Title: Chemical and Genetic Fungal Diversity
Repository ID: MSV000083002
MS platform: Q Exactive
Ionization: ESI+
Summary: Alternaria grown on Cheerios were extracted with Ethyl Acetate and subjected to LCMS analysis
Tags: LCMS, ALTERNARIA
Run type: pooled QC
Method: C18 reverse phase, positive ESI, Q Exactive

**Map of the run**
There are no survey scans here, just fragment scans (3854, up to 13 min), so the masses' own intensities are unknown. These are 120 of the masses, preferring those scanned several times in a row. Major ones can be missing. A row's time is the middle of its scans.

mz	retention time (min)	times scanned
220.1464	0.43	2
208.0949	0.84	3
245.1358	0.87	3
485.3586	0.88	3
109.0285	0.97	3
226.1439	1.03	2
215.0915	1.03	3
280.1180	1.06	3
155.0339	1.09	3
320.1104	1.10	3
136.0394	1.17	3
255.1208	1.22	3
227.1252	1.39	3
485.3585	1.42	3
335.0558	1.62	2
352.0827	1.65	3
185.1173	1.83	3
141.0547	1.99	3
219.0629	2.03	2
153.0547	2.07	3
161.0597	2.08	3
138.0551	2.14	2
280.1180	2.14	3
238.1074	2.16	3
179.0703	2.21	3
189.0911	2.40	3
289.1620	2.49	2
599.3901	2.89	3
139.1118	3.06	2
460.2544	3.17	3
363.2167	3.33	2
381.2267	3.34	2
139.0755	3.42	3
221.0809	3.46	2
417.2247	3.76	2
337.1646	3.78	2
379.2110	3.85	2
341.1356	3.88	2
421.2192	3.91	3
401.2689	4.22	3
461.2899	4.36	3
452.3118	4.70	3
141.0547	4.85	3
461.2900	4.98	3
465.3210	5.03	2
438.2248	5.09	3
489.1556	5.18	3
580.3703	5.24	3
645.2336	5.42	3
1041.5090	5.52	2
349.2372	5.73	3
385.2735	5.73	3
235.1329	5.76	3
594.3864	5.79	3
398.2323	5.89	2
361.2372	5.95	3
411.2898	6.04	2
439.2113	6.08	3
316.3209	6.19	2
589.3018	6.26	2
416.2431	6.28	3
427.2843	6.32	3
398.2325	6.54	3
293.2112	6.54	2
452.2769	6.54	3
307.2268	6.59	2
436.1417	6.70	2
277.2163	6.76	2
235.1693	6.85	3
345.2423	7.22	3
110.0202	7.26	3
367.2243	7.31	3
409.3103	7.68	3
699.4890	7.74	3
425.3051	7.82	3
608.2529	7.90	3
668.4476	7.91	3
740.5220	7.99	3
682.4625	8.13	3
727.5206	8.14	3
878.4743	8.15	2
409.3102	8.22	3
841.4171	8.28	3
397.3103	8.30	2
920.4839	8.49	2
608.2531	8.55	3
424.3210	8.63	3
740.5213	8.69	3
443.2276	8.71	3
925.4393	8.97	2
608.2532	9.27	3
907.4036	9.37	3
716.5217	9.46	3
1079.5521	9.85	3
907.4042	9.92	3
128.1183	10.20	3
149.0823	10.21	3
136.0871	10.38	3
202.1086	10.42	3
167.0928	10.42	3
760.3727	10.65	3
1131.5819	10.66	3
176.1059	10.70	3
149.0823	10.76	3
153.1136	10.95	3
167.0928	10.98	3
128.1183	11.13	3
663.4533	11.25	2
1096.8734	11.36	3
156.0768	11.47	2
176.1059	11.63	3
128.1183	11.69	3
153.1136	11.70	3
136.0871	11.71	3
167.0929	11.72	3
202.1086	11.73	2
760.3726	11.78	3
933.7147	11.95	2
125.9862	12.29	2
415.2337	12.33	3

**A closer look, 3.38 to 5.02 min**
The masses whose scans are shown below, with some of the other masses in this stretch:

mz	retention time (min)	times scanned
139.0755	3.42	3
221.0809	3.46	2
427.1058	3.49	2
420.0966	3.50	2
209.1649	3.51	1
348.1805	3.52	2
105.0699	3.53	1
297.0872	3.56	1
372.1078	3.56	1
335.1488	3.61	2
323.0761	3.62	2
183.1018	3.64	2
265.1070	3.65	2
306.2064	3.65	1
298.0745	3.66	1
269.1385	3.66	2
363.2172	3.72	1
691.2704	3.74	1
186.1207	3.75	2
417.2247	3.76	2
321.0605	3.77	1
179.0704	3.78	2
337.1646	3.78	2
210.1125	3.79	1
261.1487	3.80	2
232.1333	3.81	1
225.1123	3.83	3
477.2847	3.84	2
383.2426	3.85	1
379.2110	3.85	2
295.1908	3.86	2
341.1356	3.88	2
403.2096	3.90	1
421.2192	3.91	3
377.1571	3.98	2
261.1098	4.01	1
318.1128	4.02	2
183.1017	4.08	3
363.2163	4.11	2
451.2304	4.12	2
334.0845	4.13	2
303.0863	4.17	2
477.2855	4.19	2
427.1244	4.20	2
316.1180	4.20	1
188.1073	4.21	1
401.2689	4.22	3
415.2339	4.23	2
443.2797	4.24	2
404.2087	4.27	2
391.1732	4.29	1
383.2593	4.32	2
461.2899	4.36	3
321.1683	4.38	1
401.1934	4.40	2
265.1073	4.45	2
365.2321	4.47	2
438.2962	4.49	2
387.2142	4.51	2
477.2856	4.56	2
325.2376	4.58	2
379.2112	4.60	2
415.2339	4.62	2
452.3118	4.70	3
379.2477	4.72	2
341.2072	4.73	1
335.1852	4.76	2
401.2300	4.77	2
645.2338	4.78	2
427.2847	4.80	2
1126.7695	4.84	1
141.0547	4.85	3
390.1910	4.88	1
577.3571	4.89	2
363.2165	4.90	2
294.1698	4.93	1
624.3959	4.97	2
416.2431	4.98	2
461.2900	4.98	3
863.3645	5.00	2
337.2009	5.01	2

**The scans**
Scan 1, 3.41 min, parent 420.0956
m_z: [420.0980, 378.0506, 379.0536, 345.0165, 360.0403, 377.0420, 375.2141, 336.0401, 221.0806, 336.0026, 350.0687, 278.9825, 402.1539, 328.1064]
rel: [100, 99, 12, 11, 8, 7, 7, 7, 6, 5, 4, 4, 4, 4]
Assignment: Unknown.

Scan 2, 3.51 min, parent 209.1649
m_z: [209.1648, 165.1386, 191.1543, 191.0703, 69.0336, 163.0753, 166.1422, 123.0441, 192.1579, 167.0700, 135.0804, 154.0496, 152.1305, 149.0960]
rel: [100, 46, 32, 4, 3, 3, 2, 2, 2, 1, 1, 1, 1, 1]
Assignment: Ion C12H21N2O+, likely [M+H]+ of C12H20N2O; structure open.
Peak assignments:
  69.0336: C4H5O+
  165.1386: C10H17N2+
  191.1543: C12H19N2+
  209.1648: C12H21N2O+ (precursor)

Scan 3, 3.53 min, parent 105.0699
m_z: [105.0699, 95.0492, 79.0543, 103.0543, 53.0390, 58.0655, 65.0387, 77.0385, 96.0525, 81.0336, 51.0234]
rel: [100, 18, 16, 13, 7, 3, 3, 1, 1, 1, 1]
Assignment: Ion formula C8H9+; adduct and structure open.

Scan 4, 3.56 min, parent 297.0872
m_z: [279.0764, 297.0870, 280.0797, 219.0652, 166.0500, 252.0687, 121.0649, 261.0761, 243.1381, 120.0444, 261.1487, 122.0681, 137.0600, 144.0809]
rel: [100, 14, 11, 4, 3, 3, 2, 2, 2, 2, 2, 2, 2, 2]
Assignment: Ion C16H13N2O4+, likely [M+H]+ of C16H12N2O4; structure open.
Ranked candidates for C16H12N2O4 [M+H]+:
  0.13 3-hydroxy-3-(3-hydroxy-2-oxo-1H-indol-3-yl)-1H-indol-2-one, O=C1Nc2ccccc2C1(O)C1(O)C(=O)Nc2ccccc21
  0.87 something else
Peak assignments:
  219.0652: C12H11O4+
  279.0764: C16H11N2O3+
  297.0870: C16H13N2O4+ (precursor)

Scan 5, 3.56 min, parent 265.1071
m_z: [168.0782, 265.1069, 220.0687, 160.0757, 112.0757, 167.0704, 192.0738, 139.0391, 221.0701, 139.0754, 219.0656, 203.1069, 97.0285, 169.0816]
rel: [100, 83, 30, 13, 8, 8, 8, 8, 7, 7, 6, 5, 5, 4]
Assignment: Ion C14H17O5+, likely [M+H]+ of C14H16O5; structure open.
Ranked candidates for C14H16O5 [M+H]+:
  0.49 COc1cc(C(C)C2OC(=O)C=C2C)oc(=O)c1C
  0.51 something else
Peak assignments:
  97.0285: C5H5O2+
  139.0391: C7H7O3+
  139.0754: C8H11O2+
  167.0704: C9H11O3+
  168.0782: C9H12O3+•
  203.1069: C13H15O2+
  219.0656: C12H11O4+
  265.1069: C14H17O5+ (precursor)

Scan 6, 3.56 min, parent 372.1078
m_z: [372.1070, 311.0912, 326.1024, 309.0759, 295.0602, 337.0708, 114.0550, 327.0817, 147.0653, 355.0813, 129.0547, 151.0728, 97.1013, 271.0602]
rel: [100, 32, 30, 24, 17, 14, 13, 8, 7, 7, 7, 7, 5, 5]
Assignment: Ion formula C19H18NO7+; adduct and structure open.
Peak assignments:
  114.0550: C5H8NO2+
  129.0547: C6H9O3+
  147.0653: C6H11O4+
  271.0602: C15H11O5+
  295.0602: C17H11O5+
  309.0759: C18H13O5+
  311.0912: C18H15O5+
  326.1024: C18H16NO5+
  337.0708: C19H13O6+
  355.0813: C19H15O7+
  372.1070: C19H18NO7+ (precursor)

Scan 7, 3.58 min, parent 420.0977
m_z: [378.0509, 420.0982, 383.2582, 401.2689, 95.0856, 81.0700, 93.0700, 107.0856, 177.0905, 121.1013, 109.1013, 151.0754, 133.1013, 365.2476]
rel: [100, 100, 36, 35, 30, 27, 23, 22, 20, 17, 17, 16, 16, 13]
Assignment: Likely iron adduct ion: FeC18H24N2O6+. This scan alone may not settle the call.

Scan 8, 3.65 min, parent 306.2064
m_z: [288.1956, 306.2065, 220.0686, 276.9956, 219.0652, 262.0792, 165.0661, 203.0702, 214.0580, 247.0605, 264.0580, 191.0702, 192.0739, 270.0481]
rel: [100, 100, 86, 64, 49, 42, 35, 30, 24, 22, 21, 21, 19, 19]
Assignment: Ion formula C18H28NO3+; adduct and structure open. Much of the strong signal is not assigned to this ion.

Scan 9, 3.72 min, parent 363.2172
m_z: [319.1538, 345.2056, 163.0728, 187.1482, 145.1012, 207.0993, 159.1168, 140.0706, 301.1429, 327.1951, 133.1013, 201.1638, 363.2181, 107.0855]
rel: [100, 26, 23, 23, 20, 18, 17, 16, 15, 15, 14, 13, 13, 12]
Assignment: Ion C21H31O5+, likely [M+H]+ of C21H30O5; structure open.
Peak assignments:
  107.0855: C8H11+
  133.1013: C10H13+
  145.1012: C11H13+
  159.1168: C12H15+
  187.1482: C14H19+
  201.1638: C15H21+
  301.1429: C18H21O4+
  319.1538: C18H23O5+
  327.1951: C21H27O3+
  345.2056: C21H29O4+
  363.2181: C21H31O5+ (precursor)

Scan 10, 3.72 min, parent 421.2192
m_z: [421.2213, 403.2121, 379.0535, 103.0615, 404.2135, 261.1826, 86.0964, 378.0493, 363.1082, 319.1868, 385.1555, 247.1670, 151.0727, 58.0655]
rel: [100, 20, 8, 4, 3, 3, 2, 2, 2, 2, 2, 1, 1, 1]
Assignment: Fragments with one fitting formula: 86.0964 C5H12N+, 58.0655 C3H8N+.

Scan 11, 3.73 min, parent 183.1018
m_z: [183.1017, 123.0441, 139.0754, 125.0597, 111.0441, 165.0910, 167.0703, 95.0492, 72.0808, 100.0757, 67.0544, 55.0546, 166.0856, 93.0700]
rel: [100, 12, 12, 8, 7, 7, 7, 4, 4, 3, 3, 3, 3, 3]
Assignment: Ion C10H15O3+, likely [M+H]+ of C10H14O3; structure open.
Peak assignments:
  55.0546: C4H7+
  67.0544: C5H7+
  93.0700: C7H9+
  95.0492: C6H7O+
  111.0441: C6H7O2+
  123.0441: C7H7O2+
  125.0597: C7H9O2+
  139.0754: C8H11O2+
  165.0910: C10H13O2+
  167.0703: C9H11O3+
  183.1017: C10H15O3+ (precursor)

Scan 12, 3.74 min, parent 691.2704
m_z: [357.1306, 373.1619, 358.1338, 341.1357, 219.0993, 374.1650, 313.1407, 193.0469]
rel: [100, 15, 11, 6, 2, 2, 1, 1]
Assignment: Tentative formulas, best first: C36H44NaO12+ 0.11.

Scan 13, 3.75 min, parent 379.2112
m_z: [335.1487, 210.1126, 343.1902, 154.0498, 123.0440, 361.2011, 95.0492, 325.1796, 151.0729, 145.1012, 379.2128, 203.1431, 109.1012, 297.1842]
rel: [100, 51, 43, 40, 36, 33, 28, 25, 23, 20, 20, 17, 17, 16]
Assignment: Ion C21H31O6+, likely [M+H]+ of C21H30O6; structure open.
Peak assignments:
  95.0492: C6H7O+
  109.1012: C8H13+
  123.0440: C7H7O2+
  145.1012: C11H13+
  203.1431: C14H19O+
  297.1842: C20H25O2+
  325.1796: C21H25O3+
  335.1487: C18H23O6+
  343.1902: C21H27O4+
  361.2011: C21H29O5+
  379.2128: C21H31O6+ (precursor)

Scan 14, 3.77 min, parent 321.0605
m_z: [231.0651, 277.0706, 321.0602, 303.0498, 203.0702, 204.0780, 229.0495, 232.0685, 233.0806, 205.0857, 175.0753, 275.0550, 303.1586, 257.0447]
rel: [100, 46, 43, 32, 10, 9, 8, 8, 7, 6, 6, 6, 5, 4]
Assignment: Tentatively alternarian acid, COc1cc(O)c(C(=O)O)c(-c2c(C)cc(C(=O)O)oc2=O)c1 or a related isomer (C15H12O8, [M+H]+).
Ranked candidates for C15H12O8 [M+H]+:
  0.10 alternarian acid, COc1cc(O)c(C(=O)O)c(-c2c(C)cc(C(=O)O)oc2=O)c1
  0.05 Alternatain B, COc1cc(O)c(C(=O)O)c(-c2cc(=O)oc(C(=O)O)c2C)c1
  0.85 something else
Peak assignments:
  175.0753: C11H11O2+
  203.0702: C12H11O3+
  205.0857: C12H13O3+
  229.0495: C13H9O4+
  231.0651: C13H11O4+
  233.0806: C13H13O4+
  257.0447: C14H9O5+
  275.0550: C14H11O6+
  277.0706: C14H13O6+
  303.0498: C15H11O7+
  321.0602: C15H13O8+ (precursor)

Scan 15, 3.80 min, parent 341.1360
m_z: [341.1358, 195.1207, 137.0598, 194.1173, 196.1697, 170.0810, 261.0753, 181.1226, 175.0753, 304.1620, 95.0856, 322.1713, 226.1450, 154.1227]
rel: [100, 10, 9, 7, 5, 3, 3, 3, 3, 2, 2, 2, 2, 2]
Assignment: Fragments with one fitting formula: 170.0810 C8H12NO3+, 154.1227 C9H16NO+, 137.0598 C8H9O2+, 95.0856 C7H11+.

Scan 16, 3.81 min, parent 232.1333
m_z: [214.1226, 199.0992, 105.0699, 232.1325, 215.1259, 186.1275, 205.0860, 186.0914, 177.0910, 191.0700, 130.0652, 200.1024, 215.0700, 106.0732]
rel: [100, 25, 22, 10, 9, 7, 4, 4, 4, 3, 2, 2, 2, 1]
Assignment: Ion C14H18NO2+, likely [M+H]+ of C14H17NO2; structure open.
Peak assignments:
  105.0699: C8H9+
  177.0910: C11H13O2+
  186.0914: C12H12NO+
  186.1275: C13H16N+
  199.0992: C13H13NO+•
  214.1226: C14H16NO+
  232.1325: C14H18NO2+ (precursor)

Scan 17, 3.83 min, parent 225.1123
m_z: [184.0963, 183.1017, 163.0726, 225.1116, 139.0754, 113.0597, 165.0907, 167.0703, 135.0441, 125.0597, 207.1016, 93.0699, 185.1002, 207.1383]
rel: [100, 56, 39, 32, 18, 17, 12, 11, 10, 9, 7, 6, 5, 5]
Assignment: Ion C12H17O4+, likely [M+H]+ of C12H16O4; structure open.

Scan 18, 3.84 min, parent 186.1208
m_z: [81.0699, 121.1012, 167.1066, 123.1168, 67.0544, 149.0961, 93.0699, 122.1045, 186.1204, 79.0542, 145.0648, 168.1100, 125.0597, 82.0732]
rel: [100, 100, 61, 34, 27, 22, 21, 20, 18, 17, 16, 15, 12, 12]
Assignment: Ion C10H17O3+, likely [M+H]+ of C10H16O3; structure open. The selected precursor is its M+1 isotope peak.

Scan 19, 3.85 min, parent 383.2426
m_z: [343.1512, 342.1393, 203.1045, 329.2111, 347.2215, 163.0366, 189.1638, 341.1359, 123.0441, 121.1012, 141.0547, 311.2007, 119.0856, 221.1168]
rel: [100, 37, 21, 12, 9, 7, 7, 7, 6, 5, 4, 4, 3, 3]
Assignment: Ion C21H35O6+, likely [M+H]+ of C21H34O6; structure open. Much of the strong signal is not assigned to this ion.

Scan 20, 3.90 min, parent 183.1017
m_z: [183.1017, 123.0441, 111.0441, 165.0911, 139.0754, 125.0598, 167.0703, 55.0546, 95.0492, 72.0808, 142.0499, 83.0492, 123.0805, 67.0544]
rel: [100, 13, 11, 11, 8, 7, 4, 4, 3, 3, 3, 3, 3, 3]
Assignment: Ion C10H15O3+, likely [M+H]+ of C10H14O3; structure open.
Peak assignments:
  55.0546: C4H7+
  67.0544: C5H7+
  83.0492: C5H7O+
  95.0492: C6H7O+
  111.0441: C6H7O2+
  123.0441: C7H7O2+
  123.0805: C8H11O+
  125.0598: C7H9O2+
  139.0754: C8H11O2+
  165.0911: C10H13O2+
  167.0703: C9H11O3+
  183.1017: C10H15O3+ (precursor)

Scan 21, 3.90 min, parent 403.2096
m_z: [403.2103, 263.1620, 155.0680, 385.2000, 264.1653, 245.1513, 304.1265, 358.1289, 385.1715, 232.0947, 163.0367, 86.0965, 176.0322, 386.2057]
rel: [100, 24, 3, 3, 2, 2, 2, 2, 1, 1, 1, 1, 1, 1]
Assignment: Ion C21H32NaO6+, likely [M+Na]+ of C21H32O6; structure open.
Peak assignments:
  155.0680: C6H12NaO3+
  163.0367: C7H8NaO3+
  245.1513: C14H22NaO2+
  263.1620: C14H24NaO3+
  385.2000: C21H30NaO5+
  403.2103: C21H32NaO6+ (precursor)

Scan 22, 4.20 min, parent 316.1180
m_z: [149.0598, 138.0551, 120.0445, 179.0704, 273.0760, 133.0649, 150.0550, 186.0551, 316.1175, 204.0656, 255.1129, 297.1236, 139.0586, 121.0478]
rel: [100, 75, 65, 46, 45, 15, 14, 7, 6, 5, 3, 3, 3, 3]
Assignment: Ion C17H18NO5+, likely [M+H]+ of C17H17NO5; structure open.
Peak assignments:
  120.0445: C7H6NO+
  133.0649: C9H9O+
  138.0551: C7H8NO2+
  149.0598: C9H9O2+
  150.0550: C8H8NO2+
  179.0704: C10H11O3+
  186.0551: C11H8NO2+
  204.0656: C11H10NO3+
  273.0760: C15H13O5+
  316.1175: C17H18NO5+ (precursor)

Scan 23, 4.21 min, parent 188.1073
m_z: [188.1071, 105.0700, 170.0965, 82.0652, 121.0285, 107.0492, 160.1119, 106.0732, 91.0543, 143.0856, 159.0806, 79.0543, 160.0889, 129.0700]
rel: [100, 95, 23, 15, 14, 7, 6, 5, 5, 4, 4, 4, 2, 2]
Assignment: Ion formula C12H14NO+; adduct and structure open.
Peak assignments:
  79.0543: C6H7+
  82.0652: C5H8N+
  91.0543: C7H7+
  105.0700: C8H9+
  107.0492: C7H7O+
  143.0856: C11H11+
  159.0806: C11H11O+
  160.1119: C11H14N+
  170.0965: C12H12N+
  188.1071: C12H14NO+ (precursor)

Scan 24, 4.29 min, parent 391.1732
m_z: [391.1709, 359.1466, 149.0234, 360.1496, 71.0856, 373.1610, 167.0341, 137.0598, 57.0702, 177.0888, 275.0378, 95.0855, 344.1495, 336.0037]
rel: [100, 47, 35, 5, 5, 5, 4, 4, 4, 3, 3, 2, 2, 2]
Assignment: Ion C19H28NaO7+, likely [M+Na]+ of C19H28O7; structure open.
Peak assignments:
  57.0702: C4H9+
  71.0856: C5H11+
  95.0855: C7H11+
  137.0598: C8H9O2+
  149.0234: C8H5O3+
  167.0341: C8H7O4+
  177.0888: C9H14NaO2+
  359.1466: C18H24NaO6+
  373.1610: C19H26NaO6+
  391.1709: C19H28NaO7+ (precursor)

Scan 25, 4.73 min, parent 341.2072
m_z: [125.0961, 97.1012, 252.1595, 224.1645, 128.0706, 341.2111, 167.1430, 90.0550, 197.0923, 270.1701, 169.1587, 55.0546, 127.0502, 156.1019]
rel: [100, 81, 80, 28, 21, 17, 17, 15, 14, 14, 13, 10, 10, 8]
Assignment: Ion formula probably C17H29N2O5+.
Peak assignments:
  55.0546: C4H7+
  90.0550: C3H8NO2+
  97.1012: C7H13+
  125.0961: C8H13O+
  127.0502: C5H7N2O2+
  128.0706: C6H10NO2+
  156.1019: C8H14NO2+
  167.1430: C11H19O+
  169.1587: C11H21O+
  197.0923: C9H13N2O3+
  224.1645: C13H22NO2+
  252.1595: C14H22NO3+
  270.1701: C14H24NO4+
  341.2111: C17H29N2O5+ (precursor)

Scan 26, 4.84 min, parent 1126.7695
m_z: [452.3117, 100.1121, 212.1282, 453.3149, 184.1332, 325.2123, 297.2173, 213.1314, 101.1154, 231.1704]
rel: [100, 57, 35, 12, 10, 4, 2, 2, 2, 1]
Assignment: Ion formula C56H104N9O14+; adduct and structure open. Another ion of the same compound would help confirm this.
Peak assignments:
  100.1121: C6H14N+
  184.1332: C10H18NO2+
  212.1282: C11H18NO3+
  325.2123: C17H29N2O4+
  452.3117: C24H42N3O5+

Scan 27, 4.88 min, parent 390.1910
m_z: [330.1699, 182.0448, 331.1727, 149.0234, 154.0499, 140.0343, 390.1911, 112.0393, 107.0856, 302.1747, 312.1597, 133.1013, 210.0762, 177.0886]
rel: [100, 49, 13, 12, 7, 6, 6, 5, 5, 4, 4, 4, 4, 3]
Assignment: Ion C21H28NO6+, likely [M+H]+ of C21H27NO6; structure open.
Peak assignments:
  107.0856: C8H11+
  112.0393: C5H6NO2+
  140.0343: C6H6NO3+
  149.0234: C8H5O3+
  154.0499: C7H8NO3+
  182.0448: C8H8NO4+
  302.1747: C18H24NO3+
  312.1597: C19H22NO3+
  330.1699: C19H24NO4+
  390.1911: C21H28NO6+ (precursor)

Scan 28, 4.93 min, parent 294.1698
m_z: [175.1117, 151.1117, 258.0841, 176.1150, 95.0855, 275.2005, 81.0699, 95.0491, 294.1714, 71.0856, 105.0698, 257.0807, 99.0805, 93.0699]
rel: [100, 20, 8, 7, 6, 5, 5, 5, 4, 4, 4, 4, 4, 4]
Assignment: Ion formula probably C16H24NO4+.
Peak assignments:
  81.0699: C6H9+
  95.0491: C6H7O+
  95.0855: C7H11+
  151.1117: C10H15O+
  175.1117: C12H15O+
  294.1714: C16H24NO4+ (precursor)

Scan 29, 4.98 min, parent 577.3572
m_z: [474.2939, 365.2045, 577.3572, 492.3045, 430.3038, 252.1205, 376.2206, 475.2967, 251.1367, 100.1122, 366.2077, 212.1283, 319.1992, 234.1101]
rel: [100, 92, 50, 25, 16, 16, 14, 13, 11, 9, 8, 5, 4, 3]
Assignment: Ion C28H50N4NaO7+, likely [M+Na]+ of C28H50N4O7; structure open.
Peak assignments:
  100.1122: C6H14N+
  212.1283: C11H18NO3+
  251.1367: C11H20N2NaO3+
  252.1205: C11H19NNaO4+
  319.1992: C16H28N2NaO3+
  365.2045: C17H30N2NaO5+
  376.2206: C18H31N3NaO4+
  430.3038: C23H41N3NaO3+
  474.2939: C24H41N3NaO5+
  492.3045: C24H43N3NaO6+
  577.3572: C28H50N4NaO7+ (precursor)

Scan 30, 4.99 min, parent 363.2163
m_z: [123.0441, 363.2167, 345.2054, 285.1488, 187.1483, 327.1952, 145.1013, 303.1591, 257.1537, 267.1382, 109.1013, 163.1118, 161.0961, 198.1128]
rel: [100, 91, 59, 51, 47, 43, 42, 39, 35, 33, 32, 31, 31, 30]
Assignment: Ion C21H31O5+, likely [M+H]+ of C21H30O5; structure open.
Peak assignments:
  109.1013: C8H13+
  123.0441: C7H7O2+
  145.1013: C11H13+
  161.0961: C11H13O+
  163.1118: C11H15O+
  187.1483: C14H19+
  257.1537: C17H21O2+
  267.1382: C18H19O2+
  285.1488: C18H21O3+
  303.1591: C18H23O4+
  327.1952: C21H27O3+
  345.2054: C21H29O4+
  363.2167: C21H31O5+ (precursor)

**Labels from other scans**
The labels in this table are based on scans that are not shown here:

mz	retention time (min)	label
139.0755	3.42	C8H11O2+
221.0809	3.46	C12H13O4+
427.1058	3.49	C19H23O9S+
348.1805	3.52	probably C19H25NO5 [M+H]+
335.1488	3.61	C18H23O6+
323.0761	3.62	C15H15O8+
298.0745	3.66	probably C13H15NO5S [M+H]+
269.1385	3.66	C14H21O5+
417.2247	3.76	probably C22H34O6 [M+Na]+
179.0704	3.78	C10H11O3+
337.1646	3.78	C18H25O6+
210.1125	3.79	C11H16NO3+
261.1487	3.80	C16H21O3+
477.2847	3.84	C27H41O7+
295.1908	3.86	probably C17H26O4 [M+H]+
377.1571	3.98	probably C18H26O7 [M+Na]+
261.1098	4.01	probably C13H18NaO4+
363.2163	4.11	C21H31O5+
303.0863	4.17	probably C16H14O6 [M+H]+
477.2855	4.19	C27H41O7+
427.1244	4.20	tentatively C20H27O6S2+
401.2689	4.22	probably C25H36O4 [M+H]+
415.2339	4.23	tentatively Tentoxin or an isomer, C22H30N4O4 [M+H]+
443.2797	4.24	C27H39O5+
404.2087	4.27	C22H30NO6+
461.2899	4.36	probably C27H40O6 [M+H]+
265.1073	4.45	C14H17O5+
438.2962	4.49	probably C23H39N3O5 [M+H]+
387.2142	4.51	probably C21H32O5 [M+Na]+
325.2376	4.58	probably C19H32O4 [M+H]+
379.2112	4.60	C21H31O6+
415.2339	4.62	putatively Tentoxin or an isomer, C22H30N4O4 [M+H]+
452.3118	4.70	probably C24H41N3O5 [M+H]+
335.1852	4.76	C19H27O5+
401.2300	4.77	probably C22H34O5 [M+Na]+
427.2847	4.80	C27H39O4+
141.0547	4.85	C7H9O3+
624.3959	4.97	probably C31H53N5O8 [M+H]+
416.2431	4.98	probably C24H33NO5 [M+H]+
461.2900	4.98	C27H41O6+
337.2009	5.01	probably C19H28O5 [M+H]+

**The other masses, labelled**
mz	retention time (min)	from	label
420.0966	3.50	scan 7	probably an iron adduct ion
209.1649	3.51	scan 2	probably C12H20N2O [M+H]+
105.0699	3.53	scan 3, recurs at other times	probably C8H9+ (perhaps background, or a peak's tail)
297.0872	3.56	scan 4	probably C16H12N2O4 [M+H]+
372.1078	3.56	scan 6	C19H18NO7+
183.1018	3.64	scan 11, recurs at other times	probably C10H14O3 [M+H]+ (perhaps background, or a peak's tail)
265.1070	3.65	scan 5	probably C14H16O5 [M+H]+
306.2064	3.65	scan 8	probably C18H28NO3+ (the spectrum may be mixed)
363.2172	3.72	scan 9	probably C21H30O5 [M+H]+
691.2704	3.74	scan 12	unlabelled
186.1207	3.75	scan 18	perhaps an isotope peak of C10H17O3+
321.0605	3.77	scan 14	tentatively alternarian acid or an isomer, C15H12O8 [M+H]+
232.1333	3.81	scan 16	probably C14H17NO2 [M+H]+
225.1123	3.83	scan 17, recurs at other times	probably C12H16O4 [M+H]+ (perhaps background, or a peak's tail)
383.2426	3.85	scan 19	probably C21H34O6 [M+H]+ (the spectrum may be mixed)
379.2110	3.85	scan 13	probably C21H30O6 [M+H]+
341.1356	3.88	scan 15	unlabelled
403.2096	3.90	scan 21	probably C21H32O6 [M+Na]+
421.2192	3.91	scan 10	unlabelled
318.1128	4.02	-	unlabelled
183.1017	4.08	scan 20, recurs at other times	probably C10H14O3 [M+H]+ (perhaps background, or a peak's tail)
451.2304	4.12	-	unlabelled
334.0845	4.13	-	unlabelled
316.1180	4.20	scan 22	probably C17H17NO5 [M+H]+
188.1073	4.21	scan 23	C12H14NO+
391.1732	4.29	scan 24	probably C19H28O7 [M+Na]+
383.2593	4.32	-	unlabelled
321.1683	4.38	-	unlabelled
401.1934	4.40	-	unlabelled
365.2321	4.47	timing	probably [M+H]+ of the molecule that gives 387.2142 (C21H32O5)
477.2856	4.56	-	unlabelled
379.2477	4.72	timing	probably [M+H]+ of the molecule that gives 401.2300 (C22H34O5)
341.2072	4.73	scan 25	tentatively C17H29N2O5+
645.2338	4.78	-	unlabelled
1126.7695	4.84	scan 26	probably C56H104N9O14+
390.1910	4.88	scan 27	probably C21H27NO6 [M+H]+
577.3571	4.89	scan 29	probably C28H50N4O7 [M+Na]+
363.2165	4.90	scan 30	probably C21H30O5 [M+H]+
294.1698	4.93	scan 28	tentatively C16H24NO4+
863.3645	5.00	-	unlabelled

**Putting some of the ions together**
- At 4.51 min, 2 masses probably come from one molecule, C21H32O5: 387.2142 [M+Na]+ and 365.2321 [M+H]+.
- At 4.77 min, 2 masses probably come from one molecule, C22H34O5: 401.2300 [M+Na]+ and 379.2477 [M+H]+.